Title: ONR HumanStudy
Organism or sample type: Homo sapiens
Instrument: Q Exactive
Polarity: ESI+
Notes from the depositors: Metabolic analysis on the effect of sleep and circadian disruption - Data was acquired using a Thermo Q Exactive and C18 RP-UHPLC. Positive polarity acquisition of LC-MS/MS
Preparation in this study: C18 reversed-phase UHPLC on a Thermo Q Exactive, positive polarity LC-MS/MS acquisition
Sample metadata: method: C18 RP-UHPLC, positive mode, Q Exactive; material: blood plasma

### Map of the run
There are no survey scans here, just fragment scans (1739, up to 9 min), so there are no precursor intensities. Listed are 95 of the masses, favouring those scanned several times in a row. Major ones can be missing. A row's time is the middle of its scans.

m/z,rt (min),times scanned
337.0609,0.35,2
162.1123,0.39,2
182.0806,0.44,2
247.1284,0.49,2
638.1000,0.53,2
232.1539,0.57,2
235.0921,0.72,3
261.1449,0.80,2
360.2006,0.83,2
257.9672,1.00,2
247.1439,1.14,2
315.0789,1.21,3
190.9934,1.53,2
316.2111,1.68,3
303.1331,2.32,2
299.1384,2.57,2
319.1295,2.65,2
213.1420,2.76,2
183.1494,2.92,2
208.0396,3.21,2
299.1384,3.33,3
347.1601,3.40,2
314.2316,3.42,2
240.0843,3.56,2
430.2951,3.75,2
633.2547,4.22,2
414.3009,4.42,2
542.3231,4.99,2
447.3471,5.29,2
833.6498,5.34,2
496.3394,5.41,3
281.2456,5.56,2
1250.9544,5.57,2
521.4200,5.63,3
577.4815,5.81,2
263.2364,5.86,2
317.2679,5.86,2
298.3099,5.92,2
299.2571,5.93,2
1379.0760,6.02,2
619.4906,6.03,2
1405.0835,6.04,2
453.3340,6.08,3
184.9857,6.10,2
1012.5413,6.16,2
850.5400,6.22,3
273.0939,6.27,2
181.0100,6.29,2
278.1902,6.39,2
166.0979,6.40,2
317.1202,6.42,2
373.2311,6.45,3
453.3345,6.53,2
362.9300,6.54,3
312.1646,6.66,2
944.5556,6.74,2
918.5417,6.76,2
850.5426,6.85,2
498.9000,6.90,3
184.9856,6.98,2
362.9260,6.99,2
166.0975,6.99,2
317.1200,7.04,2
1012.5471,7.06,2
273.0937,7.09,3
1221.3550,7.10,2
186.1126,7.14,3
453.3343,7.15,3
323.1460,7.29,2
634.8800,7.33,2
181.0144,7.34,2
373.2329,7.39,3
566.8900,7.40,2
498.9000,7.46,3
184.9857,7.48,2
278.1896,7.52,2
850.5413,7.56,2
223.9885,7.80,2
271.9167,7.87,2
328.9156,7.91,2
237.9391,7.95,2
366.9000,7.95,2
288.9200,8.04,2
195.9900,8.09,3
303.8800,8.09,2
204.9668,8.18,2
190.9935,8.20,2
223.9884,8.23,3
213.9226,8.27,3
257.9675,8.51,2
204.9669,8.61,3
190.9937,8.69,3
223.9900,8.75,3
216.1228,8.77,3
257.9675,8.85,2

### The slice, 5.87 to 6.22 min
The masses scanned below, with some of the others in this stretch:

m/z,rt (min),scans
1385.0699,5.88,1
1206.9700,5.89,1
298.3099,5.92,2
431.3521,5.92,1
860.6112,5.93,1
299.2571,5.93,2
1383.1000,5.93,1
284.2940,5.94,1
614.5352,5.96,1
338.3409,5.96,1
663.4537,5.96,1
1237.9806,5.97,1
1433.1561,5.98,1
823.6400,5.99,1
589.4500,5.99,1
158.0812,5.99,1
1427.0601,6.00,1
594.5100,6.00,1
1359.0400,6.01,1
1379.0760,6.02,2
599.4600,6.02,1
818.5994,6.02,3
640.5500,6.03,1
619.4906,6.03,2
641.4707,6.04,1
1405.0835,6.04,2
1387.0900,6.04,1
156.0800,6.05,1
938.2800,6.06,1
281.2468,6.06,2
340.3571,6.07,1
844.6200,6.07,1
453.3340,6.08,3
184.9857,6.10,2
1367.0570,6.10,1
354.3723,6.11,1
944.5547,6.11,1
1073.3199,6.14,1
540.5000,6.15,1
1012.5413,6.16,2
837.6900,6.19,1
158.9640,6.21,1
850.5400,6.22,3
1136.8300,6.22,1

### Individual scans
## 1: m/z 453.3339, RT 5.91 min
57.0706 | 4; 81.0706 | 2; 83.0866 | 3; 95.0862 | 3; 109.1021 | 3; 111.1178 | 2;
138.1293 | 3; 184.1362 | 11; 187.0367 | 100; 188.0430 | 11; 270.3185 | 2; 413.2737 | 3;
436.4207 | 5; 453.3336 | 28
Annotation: Ion formula probably C28H46NaO3+.
Ranked candidates for C28H46O3 [M+Na]+: 0.18 Cc1cc(O)c(C=O)c2c1OC(C)(CCCC(C)CCCC(C)CCCC(C)C)CC2; 0.10 CC1=C(C)C2=C(CCC(C)(CCCC(C)CCCC(C)CCCC(C)C)O2)C(=O)C1=O; 0.07 Cc1c(O)cc2c(c1C=O)OC(C)(CCCC(C)CCCC(C)CCCC(C)C)CC2; 0.06 CC(=CCC1=C(O)C(C)=C(C)C(=O)C1=O)CCCC(C)CCCC(C)CCCC(C)C; 0.05 CC(=O)c1c(O)ccc2c1OC(C)(CCCC(C)CCCC(C)CCCC(C)C)CC2; 0.54 other
Fragment ions: 187.0367 C9H8NaO3+; 453.3336 precursor

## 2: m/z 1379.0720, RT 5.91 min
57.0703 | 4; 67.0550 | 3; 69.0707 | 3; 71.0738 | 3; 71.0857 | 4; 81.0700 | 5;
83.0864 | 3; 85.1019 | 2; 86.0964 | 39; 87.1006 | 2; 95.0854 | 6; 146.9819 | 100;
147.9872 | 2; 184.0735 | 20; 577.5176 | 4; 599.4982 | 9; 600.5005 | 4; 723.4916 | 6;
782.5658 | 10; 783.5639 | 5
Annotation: By mass alone: 95.0854 C7H11+, 86.0964 C5H12N+.

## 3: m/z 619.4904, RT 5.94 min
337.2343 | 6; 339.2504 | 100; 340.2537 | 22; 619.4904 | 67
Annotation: Ion formula probably C36H68NaO6+.
Fragment ions: 337.2343 C18H34NaO4+; 339.2504 C18H36NaO4+; 619.4904 precursor

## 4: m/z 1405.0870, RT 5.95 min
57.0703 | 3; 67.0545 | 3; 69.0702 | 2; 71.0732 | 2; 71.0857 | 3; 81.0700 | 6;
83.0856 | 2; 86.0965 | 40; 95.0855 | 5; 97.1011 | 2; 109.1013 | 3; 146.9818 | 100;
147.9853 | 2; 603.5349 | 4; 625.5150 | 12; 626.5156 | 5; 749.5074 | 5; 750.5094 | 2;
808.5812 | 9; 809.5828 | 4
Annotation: By mass alone: 95.0855 C7H11+, 86.0965 C5H12N+, 81.0700 C6H9+.

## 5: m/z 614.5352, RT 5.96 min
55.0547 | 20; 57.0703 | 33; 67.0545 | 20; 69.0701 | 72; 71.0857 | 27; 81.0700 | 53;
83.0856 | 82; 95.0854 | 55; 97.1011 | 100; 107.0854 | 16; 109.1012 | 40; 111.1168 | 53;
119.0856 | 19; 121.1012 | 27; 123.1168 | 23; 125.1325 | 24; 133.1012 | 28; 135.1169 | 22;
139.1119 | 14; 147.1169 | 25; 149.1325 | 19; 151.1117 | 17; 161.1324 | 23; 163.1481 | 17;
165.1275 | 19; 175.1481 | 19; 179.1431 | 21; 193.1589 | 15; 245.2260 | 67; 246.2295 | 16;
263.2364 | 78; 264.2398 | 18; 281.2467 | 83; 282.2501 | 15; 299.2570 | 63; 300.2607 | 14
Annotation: Ion formula probably C36H72NO6+.
Fragment ions: 55.0547 C4H7+; 57.0703 C4H9+; 67.0545 C5H7+; 69.0701 C5H9+; 71.0857 C5H11+; 81.0700 C6H9+; 83.0856 C6H11+; 95.0854 C7H11+; 97.1011 C7H13+; 107.0854 C8H11+; 109.1012 C8H13+; 111.1168 C8H15+; 119.0856 C9H11+; 121.1012 C9H13+; 123.1168 C9H15+; 125.1325 C9H17+; 133.1012 C10H13+; 135.1169 C10H15+; 139.1119 C9H15O+; 147.1169 C11H15+; 149.1325 C11H17+; 151.1117 C10H15O+; 161.1324 C12H17+; 163.1481 C12H19+; 165.1275 C11H17O+; 175.1481 C13H19+; 179.1431 C12H19O+; 193.1589 C13H21O+; 245.2260 C18H29+; 263.2364 C18H31O+; 281.2467 C18H33O2+; 299.2570 C18H35O3+

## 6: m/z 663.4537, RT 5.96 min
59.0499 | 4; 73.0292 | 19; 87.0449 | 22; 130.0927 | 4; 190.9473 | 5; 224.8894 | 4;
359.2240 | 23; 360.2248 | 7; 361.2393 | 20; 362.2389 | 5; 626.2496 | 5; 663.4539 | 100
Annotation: By mass alone: 87.0449 C4H7O2+, 73.0292 C3H5O2+, 59.0499 C3H7O+.

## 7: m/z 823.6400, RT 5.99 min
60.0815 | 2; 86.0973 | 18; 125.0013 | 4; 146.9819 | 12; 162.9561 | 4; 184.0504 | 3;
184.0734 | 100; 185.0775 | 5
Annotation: Likely the lipid PC O-40:5 (C48H88NO7P, [M+H]+). What was isolated is the M+1 isotope of that ion.

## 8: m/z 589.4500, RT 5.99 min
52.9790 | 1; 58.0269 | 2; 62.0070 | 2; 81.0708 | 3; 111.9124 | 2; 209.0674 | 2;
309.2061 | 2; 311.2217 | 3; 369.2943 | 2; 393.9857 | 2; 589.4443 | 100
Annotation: Ion formula probably C36H61O6+. A better scan would help confirm this.

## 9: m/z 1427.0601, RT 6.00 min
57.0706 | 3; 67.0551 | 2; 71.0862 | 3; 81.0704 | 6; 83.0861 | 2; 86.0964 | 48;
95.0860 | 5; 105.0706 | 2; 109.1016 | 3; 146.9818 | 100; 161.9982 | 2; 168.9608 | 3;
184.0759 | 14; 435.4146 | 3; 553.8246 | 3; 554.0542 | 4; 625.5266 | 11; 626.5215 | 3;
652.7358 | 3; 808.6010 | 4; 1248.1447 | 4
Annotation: By mass alone: 86.0964 C5H12N+, 81.0704 C6H9+.

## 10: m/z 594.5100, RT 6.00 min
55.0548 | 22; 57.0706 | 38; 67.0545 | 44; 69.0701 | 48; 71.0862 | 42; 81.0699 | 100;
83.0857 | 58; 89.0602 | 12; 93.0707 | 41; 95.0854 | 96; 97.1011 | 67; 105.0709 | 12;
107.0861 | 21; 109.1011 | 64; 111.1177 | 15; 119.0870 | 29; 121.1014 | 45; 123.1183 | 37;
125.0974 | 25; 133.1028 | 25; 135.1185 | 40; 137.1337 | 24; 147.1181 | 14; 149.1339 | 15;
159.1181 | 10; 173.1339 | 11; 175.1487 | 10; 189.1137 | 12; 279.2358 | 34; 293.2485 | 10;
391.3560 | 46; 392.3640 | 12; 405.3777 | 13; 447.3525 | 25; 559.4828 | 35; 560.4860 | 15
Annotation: Ion C36H68NO5+, likely [M+NH4]+ of C36H64O5; structure open.
Fragment ions: 55.0548 C4H7+; 57.0706 C4H9+; 67.0545 C5H7+; 69.0701 C5H9+; 71.0862 C5H11+; 81.0699 C6H9+; 83.0857 C6H11+; 93.0707 C7H9+; 95.0854 C7H11+; 97.1011 C7H13+; 107.0861 C8H11+; 109.1011 C8H13+; 111.1177 C8H15+; 121.1014 C9H13+; 175.1487 C13H19+; 189.1137 C12H15NO+•; 293.2485 C19H33O2+; 391.3560 C26H47O2+

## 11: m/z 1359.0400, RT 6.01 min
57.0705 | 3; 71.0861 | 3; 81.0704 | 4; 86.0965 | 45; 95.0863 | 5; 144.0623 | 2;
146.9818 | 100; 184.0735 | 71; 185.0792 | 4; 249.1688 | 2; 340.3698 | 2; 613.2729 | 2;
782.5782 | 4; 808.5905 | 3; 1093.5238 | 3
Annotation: By mass alone: 95.0863 C7H11+, 86.0965 C5H12N+.

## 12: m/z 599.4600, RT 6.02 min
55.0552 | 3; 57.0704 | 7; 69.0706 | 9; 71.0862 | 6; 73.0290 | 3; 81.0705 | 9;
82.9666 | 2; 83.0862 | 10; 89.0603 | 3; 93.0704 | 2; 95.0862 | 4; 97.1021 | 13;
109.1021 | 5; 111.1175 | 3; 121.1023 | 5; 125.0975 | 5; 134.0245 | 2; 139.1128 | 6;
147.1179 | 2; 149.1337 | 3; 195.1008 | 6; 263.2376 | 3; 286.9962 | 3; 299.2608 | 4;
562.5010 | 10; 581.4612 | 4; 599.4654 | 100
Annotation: Ion formula probably C36H64NaO5+.
Fragment ions: 55.0552 C4H7+; 57.0704 C4H9+; 69.0706 C5H9+; 71.0862 C5H11+; 73.0290 C3H5O2+; 81.0705 C6H9+; 83.0862 C6H11+; 93.0704 C7H9+; 95.0862 C7H11+; 97.1021 C7H13+; 109.1021 C8H13+; 111.1175 C8H15+; 195.1008 C11H15O3+; 263.2376 C18H31O+; 599.4654 precursor

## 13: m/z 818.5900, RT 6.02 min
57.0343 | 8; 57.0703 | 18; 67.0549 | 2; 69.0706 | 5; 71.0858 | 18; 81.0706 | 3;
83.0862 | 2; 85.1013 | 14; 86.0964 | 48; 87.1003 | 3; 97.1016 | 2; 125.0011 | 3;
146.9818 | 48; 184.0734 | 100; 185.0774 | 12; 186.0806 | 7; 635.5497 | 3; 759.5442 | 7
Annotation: Tentatively the lipid PC 36:2;O2 (C44H84NO10P, [M+H]+).
Fragment ions: 57.0343 C3H5O+; 57.0703 C4H9+; 69.0706 C5H9+; 71.0858 C5H11+; 85.1013 C6H13+; 86.0964 C5H12N+; 184.0734 C5H15NO4P+

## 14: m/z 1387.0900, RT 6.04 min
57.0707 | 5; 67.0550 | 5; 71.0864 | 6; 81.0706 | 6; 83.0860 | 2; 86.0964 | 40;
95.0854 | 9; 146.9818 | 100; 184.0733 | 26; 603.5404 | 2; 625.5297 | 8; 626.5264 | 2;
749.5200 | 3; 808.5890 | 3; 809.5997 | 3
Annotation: By mass alone: 95.0854 C7H11+, 86.0964 C5H12N+, 81.0706 C6H9+, 71.0864 C5H11+, 67.0550 C5H7+, 57.0707 C4H9+.

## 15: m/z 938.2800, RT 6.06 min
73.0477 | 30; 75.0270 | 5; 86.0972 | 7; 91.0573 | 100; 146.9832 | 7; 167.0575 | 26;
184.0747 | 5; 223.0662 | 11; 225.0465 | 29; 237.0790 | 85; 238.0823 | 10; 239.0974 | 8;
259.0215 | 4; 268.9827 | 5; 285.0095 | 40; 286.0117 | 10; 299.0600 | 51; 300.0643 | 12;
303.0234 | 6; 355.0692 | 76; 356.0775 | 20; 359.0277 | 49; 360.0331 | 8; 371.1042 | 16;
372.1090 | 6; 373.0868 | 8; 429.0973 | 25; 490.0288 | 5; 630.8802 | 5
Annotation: Reads as siloxane background ion.

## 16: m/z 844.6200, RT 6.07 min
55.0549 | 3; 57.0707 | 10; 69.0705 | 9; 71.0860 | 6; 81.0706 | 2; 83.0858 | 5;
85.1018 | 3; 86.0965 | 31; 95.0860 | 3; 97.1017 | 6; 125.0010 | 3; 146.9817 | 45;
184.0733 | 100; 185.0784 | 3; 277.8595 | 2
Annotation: By mass alone: 97.1017 C7H13+, 86.0965 C5H12N+, 71.0860 C5H11+, 69.0705 C5H9+, 57.0707 C4H9+.

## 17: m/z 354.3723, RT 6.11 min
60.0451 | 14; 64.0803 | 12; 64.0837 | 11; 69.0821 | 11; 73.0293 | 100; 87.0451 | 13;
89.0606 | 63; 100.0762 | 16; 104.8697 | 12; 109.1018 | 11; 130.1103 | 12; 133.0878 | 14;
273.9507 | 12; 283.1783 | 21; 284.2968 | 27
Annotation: By mass alone: 109.1018 C8H13+, 100.0762 C5H10NO+, 89.0606 C4H9O2+, 73.0293 C3H5O2+, 60.0451 C2H6NO+.

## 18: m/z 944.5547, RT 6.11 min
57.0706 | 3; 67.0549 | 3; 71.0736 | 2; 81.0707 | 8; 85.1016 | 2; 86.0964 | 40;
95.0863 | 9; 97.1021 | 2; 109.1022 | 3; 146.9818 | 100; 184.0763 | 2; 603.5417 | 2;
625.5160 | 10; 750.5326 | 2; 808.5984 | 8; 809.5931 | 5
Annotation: By mass alone: 95.0863 C7H11+, 86.0964 C5H12N+, 81.0707 C6H9+.

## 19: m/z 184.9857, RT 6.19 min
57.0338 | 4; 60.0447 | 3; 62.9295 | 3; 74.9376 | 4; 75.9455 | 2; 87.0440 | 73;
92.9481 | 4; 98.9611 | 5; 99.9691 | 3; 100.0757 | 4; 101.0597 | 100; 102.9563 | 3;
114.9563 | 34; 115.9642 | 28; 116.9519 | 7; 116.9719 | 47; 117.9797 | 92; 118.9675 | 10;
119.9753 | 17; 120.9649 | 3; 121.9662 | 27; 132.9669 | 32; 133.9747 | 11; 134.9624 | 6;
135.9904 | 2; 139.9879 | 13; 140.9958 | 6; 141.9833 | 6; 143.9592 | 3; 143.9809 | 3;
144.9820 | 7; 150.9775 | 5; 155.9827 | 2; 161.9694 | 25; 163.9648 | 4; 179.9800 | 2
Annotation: Reads as inorganic or metal-containing ion.

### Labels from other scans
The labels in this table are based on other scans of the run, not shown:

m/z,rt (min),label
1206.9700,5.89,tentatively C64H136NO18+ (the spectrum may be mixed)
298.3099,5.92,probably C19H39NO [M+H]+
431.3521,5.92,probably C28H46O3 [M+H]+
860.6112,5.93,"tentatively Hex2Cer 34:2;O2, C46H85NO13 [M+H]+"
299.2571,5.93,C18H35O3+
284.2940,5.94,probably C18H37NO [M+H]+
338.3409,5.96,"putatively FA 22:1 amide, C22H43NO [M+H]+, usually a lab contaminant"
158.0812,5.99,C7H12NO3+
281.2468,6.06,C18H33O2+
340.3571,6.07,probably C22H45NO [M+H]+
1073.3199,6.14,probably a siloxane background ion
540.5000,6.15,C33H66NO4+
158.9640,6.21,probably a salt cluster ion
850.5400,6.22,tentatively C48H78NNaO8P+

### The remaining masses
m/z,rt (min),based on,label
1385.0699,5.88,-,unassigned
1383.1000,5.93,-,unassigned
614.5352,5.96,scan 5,tentatively C36H72NO6+
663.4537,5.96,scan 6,unassigned
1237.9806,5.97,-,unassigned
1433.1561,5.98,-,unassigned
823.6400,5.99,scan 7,perhaps an isotope peak of C48H89NO7P+
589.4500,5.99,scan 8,tentatively C36H61O6+
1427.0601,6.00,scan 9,unassigned
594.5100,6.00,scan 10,probably C36H64O5 [M+NH4]+
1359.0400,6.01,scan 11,unassigned
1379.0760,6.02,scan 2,unassigned
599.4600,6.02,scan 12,tentatively C36H64NaO5+
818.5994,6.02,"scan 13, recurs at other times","tentatively PC 36:2;O2, C44H84NO10P [M+H]+ (perhaps background, or a peak's tail)"
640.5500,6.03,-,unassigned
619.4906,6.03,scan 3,tentatively C36H68NaO6+
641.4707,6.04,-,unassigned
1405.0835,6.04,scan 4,unassigned
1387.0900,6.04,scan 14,unassigned
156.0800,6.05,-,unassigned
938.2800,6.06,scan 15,probably a siloxane background ion
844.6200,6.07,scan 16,unassigned
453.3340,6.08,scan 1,tentatively C28H46NaO3+
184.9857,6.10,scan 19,probably an inorganic or metal-containing ion
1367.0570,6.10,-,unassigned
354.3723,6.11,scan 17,unassigned
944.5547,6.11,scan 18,unassigned
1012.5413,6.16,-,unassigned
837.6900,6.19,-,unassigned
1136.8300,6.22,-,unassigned